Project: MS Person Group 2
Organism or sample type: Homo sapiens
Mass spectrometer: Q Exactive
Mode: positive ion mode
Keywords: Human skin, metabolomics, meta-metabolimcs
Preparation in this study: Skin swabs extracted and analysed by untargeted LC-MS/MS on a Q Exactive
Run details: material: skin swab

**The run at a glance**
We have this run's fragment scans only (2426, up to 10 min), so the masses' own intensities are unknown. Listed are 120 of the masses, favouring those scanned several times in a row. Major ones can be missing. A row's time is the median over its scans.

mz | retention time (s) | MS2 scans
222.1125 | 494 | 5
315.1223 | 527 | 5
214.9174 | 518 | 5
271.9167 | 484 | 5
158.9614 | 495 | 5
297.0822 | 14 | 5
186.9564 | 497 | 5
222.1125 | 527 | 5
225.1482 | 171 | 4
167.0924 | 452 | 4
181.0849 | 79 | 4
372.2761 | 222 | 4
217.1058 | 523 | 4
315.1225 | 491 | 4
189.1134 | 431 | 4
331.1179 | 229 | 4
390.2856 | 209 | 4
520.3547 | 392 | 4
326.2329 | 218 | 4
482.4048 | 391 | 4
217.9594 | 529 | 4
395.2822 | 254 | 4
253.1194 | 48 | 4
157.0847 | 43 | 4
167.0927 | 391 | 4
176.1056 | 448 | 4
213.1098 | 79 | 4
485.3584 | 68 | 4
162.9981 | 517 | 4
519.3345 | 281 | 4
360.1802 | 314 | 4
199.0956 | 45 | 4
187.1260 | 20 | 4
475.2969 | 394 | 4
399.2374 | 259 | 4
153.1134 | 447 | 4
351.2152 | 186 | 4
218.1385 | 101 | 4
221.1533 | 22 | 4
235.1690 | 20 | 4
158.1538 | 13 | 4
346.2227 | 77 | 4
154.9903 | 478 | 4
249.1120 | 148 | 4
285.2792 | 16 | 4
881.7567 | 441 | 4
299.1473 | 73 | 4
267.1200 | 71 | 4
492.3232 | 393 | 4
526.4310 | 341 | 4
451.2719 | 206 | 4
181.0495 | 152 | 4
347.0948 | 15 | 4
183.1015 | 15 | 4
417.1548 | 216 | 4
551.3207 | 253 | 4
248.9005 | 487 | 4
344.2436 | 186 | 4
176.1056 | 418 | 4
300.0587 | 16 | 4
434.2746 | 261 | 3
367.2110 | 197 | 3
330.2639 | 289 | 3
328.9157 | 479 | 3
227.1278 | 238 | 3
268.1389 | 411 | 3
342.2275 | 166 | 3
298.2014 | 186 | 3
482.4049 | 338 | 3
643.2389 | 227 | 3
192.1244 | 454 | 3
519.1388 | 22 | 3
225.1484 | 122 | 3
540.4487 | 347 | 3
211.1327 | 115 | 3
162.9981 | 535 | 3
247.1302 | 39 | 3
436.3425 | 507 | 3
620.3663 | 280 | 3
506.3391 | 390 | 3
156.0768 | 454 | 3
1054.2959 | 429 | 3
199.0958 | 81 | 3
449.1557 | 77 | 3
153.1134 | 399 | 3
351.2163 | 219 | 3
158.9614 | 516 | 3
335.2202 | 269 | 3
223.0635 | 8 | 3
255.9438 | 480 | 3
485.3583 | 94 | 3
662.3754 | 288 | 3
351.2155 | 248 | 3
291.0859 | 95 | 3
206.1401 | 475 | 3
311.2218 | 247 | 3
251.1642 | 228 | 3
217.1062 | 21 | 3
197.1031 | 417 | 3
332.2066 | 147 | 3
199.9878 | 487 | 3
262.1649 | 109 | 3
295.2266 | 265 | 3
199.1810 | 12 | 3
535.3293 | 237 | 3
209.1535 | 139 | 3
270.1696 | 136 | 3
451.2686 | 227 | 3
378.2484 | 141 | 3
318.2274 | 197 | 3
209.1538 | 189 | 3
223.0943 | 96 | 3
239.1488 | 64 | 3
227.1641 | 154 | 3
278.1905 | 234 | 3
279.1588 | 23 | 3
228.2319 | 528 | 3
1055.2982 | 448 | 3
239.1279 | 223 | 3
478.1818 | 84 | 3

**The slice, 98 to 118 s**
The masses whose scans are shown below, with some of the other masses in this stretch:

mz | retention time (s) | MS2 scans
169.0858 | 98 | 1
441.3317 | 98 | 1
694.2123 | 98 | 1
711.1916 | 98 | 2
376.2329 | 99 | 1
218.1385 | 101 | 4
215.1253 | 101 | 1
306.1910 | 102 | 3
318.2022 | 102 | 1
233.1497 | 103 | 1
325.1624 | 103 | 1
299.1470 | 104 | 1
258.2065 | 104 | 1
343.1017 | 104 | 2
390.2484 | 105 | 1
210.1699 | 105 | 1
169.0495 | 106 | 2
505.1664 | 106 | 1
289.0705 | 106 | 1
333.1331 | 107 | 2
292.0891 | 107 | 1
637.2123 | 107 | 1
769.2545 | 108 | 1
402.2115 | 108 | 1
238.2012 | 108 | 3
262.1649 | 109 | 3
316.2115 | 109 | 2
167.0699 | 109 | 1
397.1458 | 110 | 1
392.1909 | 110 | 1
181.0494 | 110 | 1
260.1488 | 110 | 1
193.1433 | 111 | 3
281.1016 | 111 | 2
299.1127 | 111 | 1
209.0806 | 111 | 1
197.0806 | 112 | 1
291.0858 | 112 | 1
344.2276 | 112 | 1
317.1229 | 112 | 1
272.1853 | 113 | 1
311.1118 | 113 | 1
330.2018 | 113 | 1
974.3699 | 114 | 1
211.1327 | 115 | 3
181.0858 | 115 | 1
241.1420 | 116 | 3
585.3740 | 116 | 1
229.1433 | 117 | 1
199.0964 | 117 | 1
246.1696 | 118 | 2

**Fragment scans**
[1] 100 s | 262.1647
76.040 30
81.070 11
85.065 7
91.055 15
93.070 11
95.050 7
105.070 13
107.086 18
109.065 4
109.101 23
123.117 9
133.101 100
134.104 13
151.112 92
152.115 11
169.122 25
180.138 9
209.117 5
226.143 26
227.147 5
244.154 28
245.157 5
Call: Ion C12H24NO5+, likely [M+H]+ of C12H23NO5; structure open. (p = 0.98). Likely class: Carboxylic acids and derivatives.
Assigned peaks:
  m/z 76.040 C2H6NO2+ (C10H18O3 lost)
  m/z 81.070 C6H9+ (C6H15NO5 lost)
  m/z 85.065 C5H9O+ (C7H15NO4 lost)
  m/z 91.055 C7H7+
  m/z 93.070 C7H9+
  m/z 95.050 C6H7O+
  m/z 105.070 C8H9+
  m/z 107.086 C8H11+
  m/z 109.065 C7H9O+
  m/z 109.101 C8H13+ (C4H11NO5 lost)
  m/z 123.117 C9H15+ (C3H9NO5 lost)
  m/z 133.101 C10H13+
  m/z 151.112 C10H15O+
  m/z 169.122 C10H17O2+ (C2H7NO3 lost)
  m/z 180.138 C11H18NO+
  m/z 209.117 C12H17O3+ (2 H2O + NH3 lost)
  m/z 226.143 C12H20NO3+ (2 H2O lost)
  m/z 244.154 C12H22NO4+ (H2O lost)

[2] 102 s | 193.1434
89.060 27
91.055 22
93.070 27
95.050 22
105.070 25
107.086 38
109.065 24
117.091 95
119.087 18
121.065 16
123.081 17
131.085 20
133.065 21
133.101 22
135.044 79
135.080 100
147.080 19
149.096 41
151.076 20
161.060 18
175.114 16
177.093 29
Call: Ion C9H21O4+, likely [M+H]+ of C9H20O4; structure open. Much of the strong signal is not assigned to this ion.

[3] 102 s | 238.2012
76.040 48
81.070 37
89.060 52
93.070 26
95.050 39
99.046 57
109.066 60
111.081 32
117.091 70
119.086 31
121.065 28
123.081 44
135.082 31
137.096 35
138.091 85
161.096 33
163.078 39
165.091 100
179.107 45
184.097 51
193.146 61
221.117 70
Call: Tentative composition C11H28NO4+. A better scan would help confirm this. Much of the strong signal is not assigned to this ion.

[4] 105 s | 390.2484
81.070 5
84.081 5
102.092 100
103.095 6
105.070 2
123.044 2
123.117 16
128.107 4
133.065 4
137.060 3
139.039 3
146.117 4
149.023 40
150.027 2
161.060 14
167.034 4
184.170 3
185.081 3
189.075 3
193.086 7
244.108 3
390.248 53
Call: Ion C19H36NO7+, likely [M+H]+ of C19H35NO7; structure open. (p = 0.78).
Assigned peaks:
  m/z 81.070 C6H9+
  m/z 84.081 C5H10N+
  m/z 102.092 C5H12NO+
  m/z 123.117 C9H15+
  m/z 128.107 C7H14NO+
  m/z 146.117 C7H16NO2+
  m/z 149.023 C8H5O3+
  m/z 161.060 C10H9O2+
  m/z 193.086 C11H13O3+
  m/z 390.248 precursor
Possible structures for C19H35NO7 [M+H]+ (probability):
  CC1(C)CC(OC(=O)CCC(=O)OCCOCCO)CC(C)(C)N1CCO (in silico), p=0.13
  none of these, p=0.87

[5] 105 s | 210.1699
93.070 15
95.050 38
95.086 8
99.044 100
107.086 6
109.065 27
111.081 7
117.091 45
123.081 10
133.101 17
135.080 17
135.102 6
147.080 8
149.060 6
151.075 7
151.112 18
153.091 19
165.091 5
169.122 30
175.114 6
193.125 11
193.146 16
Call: Tentative composition C9H24NO4+. This ion alone may not settle the call. (p = 0.69).
Assigned peaks:
  m/z 93.070 C7H9+
  m/z 95.050 C6H7O+
  m/z 95.086 C7H11+
  m/z 99.044 C5H7O2+
  m/z 107.086 C8H11+
  m/z 109.065 C7H9O+
  m/z 111.081 C7H11O+
  m/z 117.091 C6H13O2+
  m/z 135.102 C6H15O3+ (C3H9NO lost)

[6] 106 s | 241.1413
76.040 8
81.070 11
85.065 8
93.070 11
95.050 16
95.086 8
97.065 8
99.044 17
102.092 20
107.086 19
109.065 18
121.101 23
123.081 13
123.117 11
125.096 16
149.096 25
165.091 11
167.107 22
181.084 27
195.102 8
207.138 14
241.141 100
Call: Tentative composition C11H22NaO4+. A better scan would help confirm this. (p = 0.80).
Assigned peaks:
  m/z 81.070 C6H9+
  m/z 85.065 C5H9O+ (C6H13NaO3 lost)
  m/z 93.070 C7H9+
  m/z 95.050 C6H7O+
  m/z 95.086 C7H11+
  m/z 97.065 C6H9O+
  m/z 99.044 C5H7O2+
  m/z 107.086 C8H11+
  m/z 109.065 C7H9O+
  m/z 123.117 C9H15+
  m/z 149.096 C10H13O+
  m/z 167.107 C10H15O2+
  m/z 181.084 C8H14NaO3+ (C3H8O lost)
  m/z 241.141 precursor

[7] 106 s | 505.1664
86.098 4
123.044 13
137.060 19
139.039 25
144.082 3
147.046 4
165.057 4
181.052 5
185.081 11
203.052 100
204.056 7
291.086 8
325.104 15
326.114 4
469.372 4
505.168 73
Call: Tentatively Hovetrichoside A, COc1cc(C(CO)C(OC2OC(CO)C(O)C(O)C2O)c2ccc(O)c(OC)c2)ccc1O or a related isomer (C23H30O11, [M+Na]+). (p = 0.61). Likely class: Stilbenes.
Assigned peaks:
  m/z 123.044 C7H7O2+
  m/z 137.060 C8H9O2+
  m/z 139.039 C7H7O3+
  m/z 185.081 C9H13O4+
  m/z 203.052 C6H12NaO6+
  m/z 291.086 C15H15O6+
  m/z 325.104 C17H18NaO5+ (C6H12O6 lost)
  m/z 505.168 precursor

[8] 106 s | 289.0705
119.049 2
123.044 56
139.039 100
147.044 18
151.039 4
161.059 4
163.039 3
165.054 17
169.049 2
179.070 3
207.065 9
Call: The ion is C15H13O6+. (p = 0.99).
Assigned peaks:
  m/z 123.044 C7H7O2+ (C8H6O4 lost)
  m/z 139.039 C7H7O3+ (C8H6O3 lost)
  m/z 147.044 C9H7O2+ (C6H6O4 lost)
  m/z 161.059 C10H9O2+ (C5H4O4 lost)
  m/z 165.054 C9H9O3+ (C6H4O3 lost)
  m/z 207.065 C11H11O4+ (C4H2O2 lost)

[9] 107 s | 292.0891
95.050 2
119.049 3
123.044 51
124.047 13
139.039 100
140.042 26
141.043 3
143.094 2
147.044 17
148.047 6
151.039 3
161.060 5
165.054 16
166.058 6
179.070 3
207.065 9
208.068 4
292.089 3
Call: Tentatively epicatechin, Oc1cc(O)c2c(c1)OC(c1ccc(O)c(O)c1)C(O)C2 (C15H14O6, [M+H]+). (p = 0.70) Likely class: Flavonoids. What was isolated is the M+1 isotope of that ion.

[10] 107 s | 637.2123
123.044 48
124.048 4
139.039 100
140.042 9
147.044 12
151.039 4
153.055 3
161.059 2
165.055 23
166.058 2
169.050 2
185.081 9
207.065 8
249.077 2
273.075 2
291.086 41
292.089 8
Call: Fragments with one fitting formula: 139.039 C7H7O3+, 123.044 C7H7O2+. No confident formula. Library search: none.

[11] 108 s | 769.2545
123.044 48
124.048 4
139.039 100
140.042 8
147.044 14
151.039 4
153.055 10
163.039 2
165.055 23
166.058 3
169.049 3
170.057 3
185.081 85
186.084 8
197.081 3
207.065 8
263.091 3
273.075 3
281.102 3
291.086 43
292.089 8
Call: Tentative composition C35H45O19+. (p = 0.67).
Assigned peaks:
  m/z 123.044 C7H7O2+
  m/z 139.039 C7H7O3+
  m/z 147.044 C9H7O2+
  m/z 153.055 C8H9O3+
  m/z 165.055 C9H9O3+
  m/z 185.081 C9H13O4+
  m/z 207.065 C11H11O4+
  m/z 291.086 C15H15O6+

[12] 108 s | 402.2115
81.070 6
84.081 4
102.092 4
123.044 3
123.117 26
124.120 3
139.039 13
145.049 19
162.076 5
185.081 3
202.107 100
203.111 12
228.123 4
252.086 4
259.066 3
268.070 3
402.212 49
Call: Ion C19H32NO8+, likely [M+H]+ of C19H31NO8; structure open. (p = 0.92).
Assigned peaks:
  m/z 81.070 C6H9+
  m/z 84.081 C5H10N+
  m/z 123.117 C9H15+
  m/z 139.039 C7H7O3+
  m/z 145.049 C6H9O4+
  m/z 162.076 C6H12NO4+
  m/z 202.107 C9H16NO4+
  m/z 402.212 precursor
Possible structures for C19H31NO8 [M+H]+ (probability):
  CC1(C)CC(OC(=O)CCC(=O)O)CC(C)(C)N1CCOC(=O)CCC(=O)O (in silico), p=0.21
  none of these, p=0.79

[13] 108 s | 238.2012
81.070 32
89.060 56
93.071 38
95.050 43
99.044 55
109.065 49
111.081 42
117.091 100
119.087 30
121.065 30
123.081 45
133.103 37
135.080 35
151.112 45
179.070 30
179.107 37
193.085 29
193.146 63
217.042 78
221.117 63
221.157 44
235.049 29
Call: Ion C11H28NO4+, likely [M+NH4]+ of C11H24O4; structure open. Much of the strong signal is not assigned to this ion.

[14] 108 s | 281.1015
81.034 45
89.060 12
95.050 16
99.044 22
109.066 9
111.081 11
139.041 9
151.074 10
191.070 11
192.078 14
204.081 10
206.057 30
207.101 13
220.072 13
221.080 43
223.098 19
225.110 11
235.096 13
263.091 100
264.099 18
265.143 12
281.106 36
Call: The ion is C14H17O6+. (p = 0.99).
Assigned peaks:
  m/z 81.034 C5H5O+
  m/z 89.060 C4H9O2+ (C10H8O4 lost)
  m/z 95.050 C6H7O+ (C8H10O5 lost)
  m/z 99.044 C5H7O2+ (C9H10O4 lost)
  m/z 111.081 C7H11O+ (C7H6O5 lost)
  m/z 191.070 C11H11O3+ (C3H6O3 lost)
  m/z 192.078 C11H12O3+•
  m/z 206.057 C11H10O4+•
  m/z 207.101 C12H15O3+ (C2H2O3 lost)
  m/z 220.072 C12H12O4+•
  m/z 221.080 C12H13O4+ (C2H4O2 lost)
  m/z 235.096 C13H15O4+ (CH2O2 lost)
  m/z 263.091 C14H15O5+ (H2O lost)
  m/z 264.099 C14H16O5+•

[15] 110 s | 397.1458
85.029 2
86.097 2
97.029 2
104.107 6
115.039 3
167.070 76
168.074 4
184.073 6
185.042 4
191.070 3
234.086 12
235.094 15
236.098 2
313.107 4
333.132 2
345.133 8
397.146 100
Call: Tentatively Dihydrosyringin, COc1cc(CCCO)cc(OC)c1OC1OC(CO)C(O)C(O)C1O or a related isomer (C17H26O9, [M+Na]+). (p = 0.51).
Assigned peaks:
  m/z 167.070 C9H11O3+
  m/z 185.042 C6H10NaO5+
  m/z 234.086 C11H15NaO4+•
  m/z 235.094 C11H16NaO4+ (C6H10O5 lost)
  m/z 397.146 precursor
Possible structures for C17H26O9 [M+Na]+ (probability):
  Dihydrosyringin, COc1cc(CCCO)cc(OC)c1OC1OC(CO)C(O)C(O)C1O, p=0.41
  none of these, p=0.59

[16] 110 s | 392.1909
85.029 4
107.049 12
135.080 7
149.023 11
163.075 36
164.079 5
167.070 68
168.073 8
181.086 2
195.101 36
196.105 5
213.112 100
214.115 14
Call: Appears at about the same time as scan 15, and together they fit one molecule, C17H26O9, as [M+Na]+ there and [M+NH4]+ here. Tentatively Dihydrosyringin, COc1cc(CCCO)cc(OC)c1OC1OC(CO)C(O)C(O)C1O or a related isomer (C17H26O9, [M+NH4]+). (p = 0.62). Likely class: Organooxygen compounds.
Assigned peaks:
  m/z 107.049 C7H7O+
  m/z 149.023 C8H5O3+
  m/z 163.075 C10H11O2+
  m/z 167.070 C9H11O3+
  m/z 195.101 C11H15O3+ (C6H15NO6 lost)
  m/z 213.112 C11H17O4+ (C6H13NO5 lost)

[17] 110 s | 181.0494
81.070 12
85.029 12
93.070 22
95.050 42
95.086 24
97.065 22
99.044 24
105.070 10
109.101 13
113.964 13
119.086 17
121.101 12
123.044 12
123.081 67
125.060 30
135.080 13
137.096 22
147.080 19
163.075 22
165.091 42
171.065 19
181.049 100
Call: The ion is C9H9O4+.

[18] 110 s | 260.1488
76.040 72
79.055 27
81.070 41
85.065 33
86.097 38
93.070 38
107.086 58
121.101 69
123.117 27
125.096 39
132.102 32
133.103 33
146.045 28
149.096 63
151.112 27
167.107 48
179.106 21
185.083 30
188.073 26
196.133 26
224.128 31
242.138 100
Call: Ion C12H22NO5+, likely [M+H]+ of C12H21NO5; structure open. (p = 0.88).
Assigned peaks:
  m/z 76.040 C2H6NO2+ (C10H16O3 lost)
  m/z 79.055 C6H7+ (C6H15NO5 lost)
  m/z 81.070 C6H9+ (C6H13NO5 lost)
  m/z 85.065 C5H9O+ (C7H13NO4 lost)
  m/z 86.097 C5H12N+ (C7H10O5 lost)
  m/z 93.070 C7H9+ (C5H13NO5 lost)
  m/z 107.086 C8H11+ (C4H11NO5 lost)
  m/z 123.117 C9H15+ (C3H7NO5 lost)
  m/z 132.102 C6H14NO2+ (C6H8O3 lost)
  m/z 146.045 C5H8NO4+ (C7H14O lost)
  m/z 149.096 C10H13O+
  m/z 151.112 C10H15O+ (C2H7NO4 lost)
  m/z 167.107 C10H15O2+ (C2H7NO3 lost)
  m/z 179.106 C11H15O2+
  m/z 196.133 C11H18NO2+ (CH2O2 + H2O lost)
  m/z 224.128 C12H18NO3+ (2 H2O lost)
  m/z 242.138 C12H20NO4+ (H2O lost)

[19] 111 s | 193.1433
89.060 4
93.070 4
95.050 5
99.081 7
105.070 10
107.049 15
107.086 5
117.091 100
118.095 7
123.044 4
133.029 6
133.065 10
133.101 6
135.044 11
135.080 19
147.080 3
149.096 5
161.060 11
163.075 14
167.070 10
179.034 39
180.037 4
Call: Ion C9H21O4+, likely [M+H]+ of C9H20O4; structure open.

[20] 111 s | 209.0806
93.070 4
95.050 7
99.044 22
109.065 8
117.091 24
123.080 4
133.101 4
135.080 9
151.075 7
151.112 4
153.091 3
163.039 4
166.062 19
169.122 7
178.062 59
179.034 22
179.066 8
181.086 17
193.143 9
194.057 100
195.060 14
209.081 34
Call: Tentative composition C11H13O4+. (p = 0.88).
Assigned peaks:
  m/z 93.070 C7H9+ (C4H4O4 lost)
  m/z 95.050 C6H7O+ (C5H6O3 lost)
  m/z 99.044 C5H7O2+ (C6H6O2 lost)
  m/z 109.065 C7H9O+ (C4H4O3 lost)
  m/z 151.075 C9H11O2+ (C2H2O2 lost)
  m/z 166.062 C9H10O3+•
  m/z 178.062 C10H10O3+•
  m/z 179.034 C9H7O4+ (C2H6 lost)
  m/z 181.086 C10H13O3+ (CO lost)
  m/z 194.057 C10H10O4+•
  m/z 209.081 precursor

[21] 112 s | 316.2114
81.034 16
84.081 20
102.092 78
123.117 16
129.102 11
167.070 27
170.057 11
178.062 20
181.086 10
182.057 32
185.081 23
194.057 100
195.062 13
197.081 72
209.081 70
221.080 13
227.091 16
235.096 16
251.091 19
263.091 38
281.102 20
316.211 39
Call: The ion is C16H30NO5+. A better scan would help confirm this. Much of the strong signal is not assigned to this ion.

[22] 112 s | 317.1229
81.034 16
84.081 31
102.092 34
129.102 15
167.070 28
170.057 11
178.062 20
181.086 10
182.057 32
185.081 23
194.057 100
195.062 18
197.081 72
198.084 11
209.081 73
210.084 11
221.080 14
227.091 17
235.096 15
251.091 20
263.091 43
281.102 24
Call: Mass differences fit 2 H2O to 281.102, 3 H2O to 263.091, C5H8O4 to 185.081. Fragments with one fitting formula: 129.102 C6H13N2O+, 102.092 C5H12NO+, 84.081 C5H10N+, 81.034 C5H5O+. Commonly read as 84.081 (lysine or pipecolate immonium), though other structures fit. No confident formula. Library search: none.

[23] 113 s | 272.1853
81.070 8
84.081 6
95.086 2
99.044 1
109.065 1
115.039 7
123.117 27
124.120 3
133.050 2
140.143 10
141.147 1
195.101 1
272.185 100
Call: Tentatively COC(=O)CCC(=O)OC1CC(C)(C)NC(C)(C)C1 or a related isomer (C14H25NO4, [M+H]+). (p = 0.51).
Assigned peaks:
  m/z 81.070 C6H9+ (C8H17NO4 lost)
  m/z 84.081 C5H10N+ (C9H16O4 lost)
  m/z 95.086 C7H11+ (C7H15NO4 lost)
  m/z 115.039 C5H7O3+ (C9H19NO lost)
  m/z 123.117 C9H15+ (C5H11NO4 lost)
  m/z 133.050 C5H9O4+ (C9H17N lost)
  m/z 140.143 C9H18N+ (C5H8O4 lost)
  m/z 272.185 precursor
Possible structures for C14H25NO4 [M+H]+ (probability):
  COC(=O)CCC(=O)OC1CC(C)(C)NC(C)(C)C1, p=0.38
  CC1(C)CC(OC(=O)CCCC(=O)O)CC(C)(C)N1, p=0.37
  none of these, p=0.25

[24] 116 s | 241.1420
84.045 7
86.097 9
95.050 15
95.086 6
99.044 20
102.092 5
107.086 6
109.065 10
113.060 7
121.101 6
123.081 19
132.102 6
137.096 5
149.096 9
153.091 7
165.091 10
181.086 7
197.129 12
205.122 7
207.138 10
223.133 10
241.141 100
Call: Mass differences fit H2O to 223.133, 2 H2O to 205.122. Fragments with one fitting formula: 149.096 C10H13O+, 137.096 C9H13O+, 132.102 C6H14NO2+, 113.060 C6H9O2+, 109.065 C7H9O+, 107.086 C8H11+, 102.092 C5H12NO+, 99.044 C5H7O2+, 95.086 C7H11+, 95.050 C6H7O+, 86.097 C5H12N+. Commonly read as 86.097 (leucine or isoleucine immonium), though other structures fit. No confident formula. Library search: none.

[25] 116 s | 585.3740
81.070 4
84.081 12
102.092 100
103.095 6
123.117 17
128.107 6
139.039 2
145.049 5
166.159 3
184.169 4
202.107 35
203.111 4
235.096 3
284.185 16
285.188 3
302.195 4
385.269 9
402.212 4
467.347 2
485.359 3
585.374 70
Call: Tentative composition C30H53N2O9+. (p = 0.69).
Assigned peaks:
  m/z 81.070 C6H9+
  m/z 84.081 C5H10N+
  m/z 102.092 C5H12NO+
  m/z 123.117 C9H15+
  m/z 128.107 C7H14NO+
  m/z 145.049 C6H9O4+
  m/z 184.169 C11H22NO+
  m/z 202.107 C9H16NO4+
  m/z 284.185 C15H26NO4+
  m/z 302.195 C15H28NO5+
  m/z 385.269 C20H37N2O5+
  m/z 402.212 C19H32NO8+ (C11H21NO lost)
  m/z 585.374 precursor
Possible structures for C30H52N2O9 [M+H]+ (probability):
  CC1(C)CC(OC(=O)CCC(=O)OC2CC(C)(C)N(CCOC(=O)CCC(=O)O)C(C)(C)C2)CC(C)(C)N1CCO (in silico), p=0.10
  none of these, p=0.90

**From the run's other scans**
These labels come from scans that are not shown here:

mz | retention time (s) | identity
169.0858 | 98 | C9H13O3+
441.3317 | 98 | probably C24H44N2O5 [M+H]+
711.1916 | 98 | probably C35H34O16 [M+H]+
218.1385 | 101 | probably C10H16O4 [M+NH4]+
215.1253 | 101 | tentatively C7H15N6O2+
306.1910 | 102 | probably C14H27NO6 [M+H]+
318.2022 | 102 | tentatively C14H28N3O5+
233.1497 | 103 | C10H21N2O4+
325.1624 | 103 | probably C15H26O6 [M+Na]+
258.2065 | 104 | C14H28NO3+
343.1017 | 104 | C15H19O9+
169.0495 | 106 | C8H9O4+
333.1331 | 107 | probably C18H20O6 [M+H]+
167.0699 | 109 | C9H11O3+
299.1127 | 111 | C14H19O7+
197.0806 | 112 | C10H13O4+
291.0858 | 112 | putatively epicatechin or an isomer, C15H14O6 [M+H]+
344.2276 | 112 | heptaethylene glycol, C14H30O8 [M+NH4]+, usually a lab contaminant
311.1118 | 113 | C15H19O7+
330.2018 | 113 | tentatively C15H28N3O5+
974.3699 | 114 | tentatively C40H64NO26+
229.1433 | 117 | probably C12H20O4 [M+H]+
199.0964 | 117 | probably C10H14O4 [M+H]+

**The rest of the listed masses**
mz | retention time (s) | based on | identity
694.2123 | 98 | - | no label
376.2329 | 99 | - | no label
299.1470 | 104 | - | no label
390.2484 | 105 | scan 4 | probably C19H35NO7 [M+H]+
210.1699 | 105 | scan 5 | tentatively C9H24NO4+
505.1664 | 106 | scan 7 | tentatively Hovetrichoside A or an isomer, C23H30O11 [M+Na]+
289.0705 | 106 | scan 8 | C15H13O6+
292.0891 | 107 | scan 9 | perhaps an isotope peak of C15H15O6+
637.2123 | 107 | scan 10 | no label
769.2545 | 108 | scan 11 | tentatively C35H45O19+
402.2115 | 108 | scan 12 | probably C19H31NO8 [M+H]+
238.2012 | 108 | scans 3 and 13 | probably C11H24O4 [M+NH4]+ (the spectrum may be mixed)
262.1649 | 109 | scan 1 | probably C12H23NO5 [M+H]+
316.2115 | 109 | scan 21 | probably C16H30NO5+ (the spectrum may be mixed)
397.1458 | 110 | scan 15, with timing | probably [M+Na]+ of the molecule that gives 392.1909 (tentatively Dihydrosyringin or an isomer)
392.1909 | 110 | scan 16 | tentatively Dihydrosyringin or an isomer, C17H26O9 [M+NH4]+
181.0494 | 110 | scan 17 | probably C9H9O4+
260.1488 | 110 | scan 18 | probably C12H21NO5 [M+H]+
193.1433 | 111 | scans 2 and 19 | probably C9H20O4 [M+H]+ (the spectrum may be mixed)
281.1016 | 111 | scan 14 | C14H17O6+
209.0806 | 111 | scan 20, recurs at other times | tentatively C11H13O4+ (perhaps background, or a peak's tail)
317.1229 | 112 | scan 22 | no label
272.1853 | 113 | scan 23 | tentatively COC(=O)CCC(=O)OC1CC(C)(C)NC(C)(C)C1 or an isomer, C14H25NO4 [M+H]+, usually a lab contaminant
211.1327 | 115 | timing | probably [M+H-H2O]+ of the molecule that gives 229.1433 (C12H20O4)
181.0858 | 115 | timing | probably [M+H-H2O]+ of the molecule that gives 199.0964 (C10H14O4)
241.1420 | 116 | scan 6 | tentatively C11H22NaO4+
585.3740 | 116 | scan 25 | tentatively C30H53N2O9+
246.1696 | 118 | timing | probably [M+NH4]+ of the molecule that gives 229.1433 (C12H20O4)

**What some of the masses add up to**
- At 110 s, 2 masses probably come from one molecule, tentatively Dihydrosyringin or an isomer (C17H26O9): 392.1909 [M+NH4]+ and 397.1458 [M+Na]+.
- At 117 s, 3 masses probably come from one molecule, C12H20O4: 229.1433 [M+H]+, 246.1696 [M+NH4]+ and 211.1327 [M+H-H2O]+.
- At 117 s, 2 masses probably come from one molecule, C10H14O4: 199.0964 [M+H]+ and 181.0858 [M+H-H2O]+.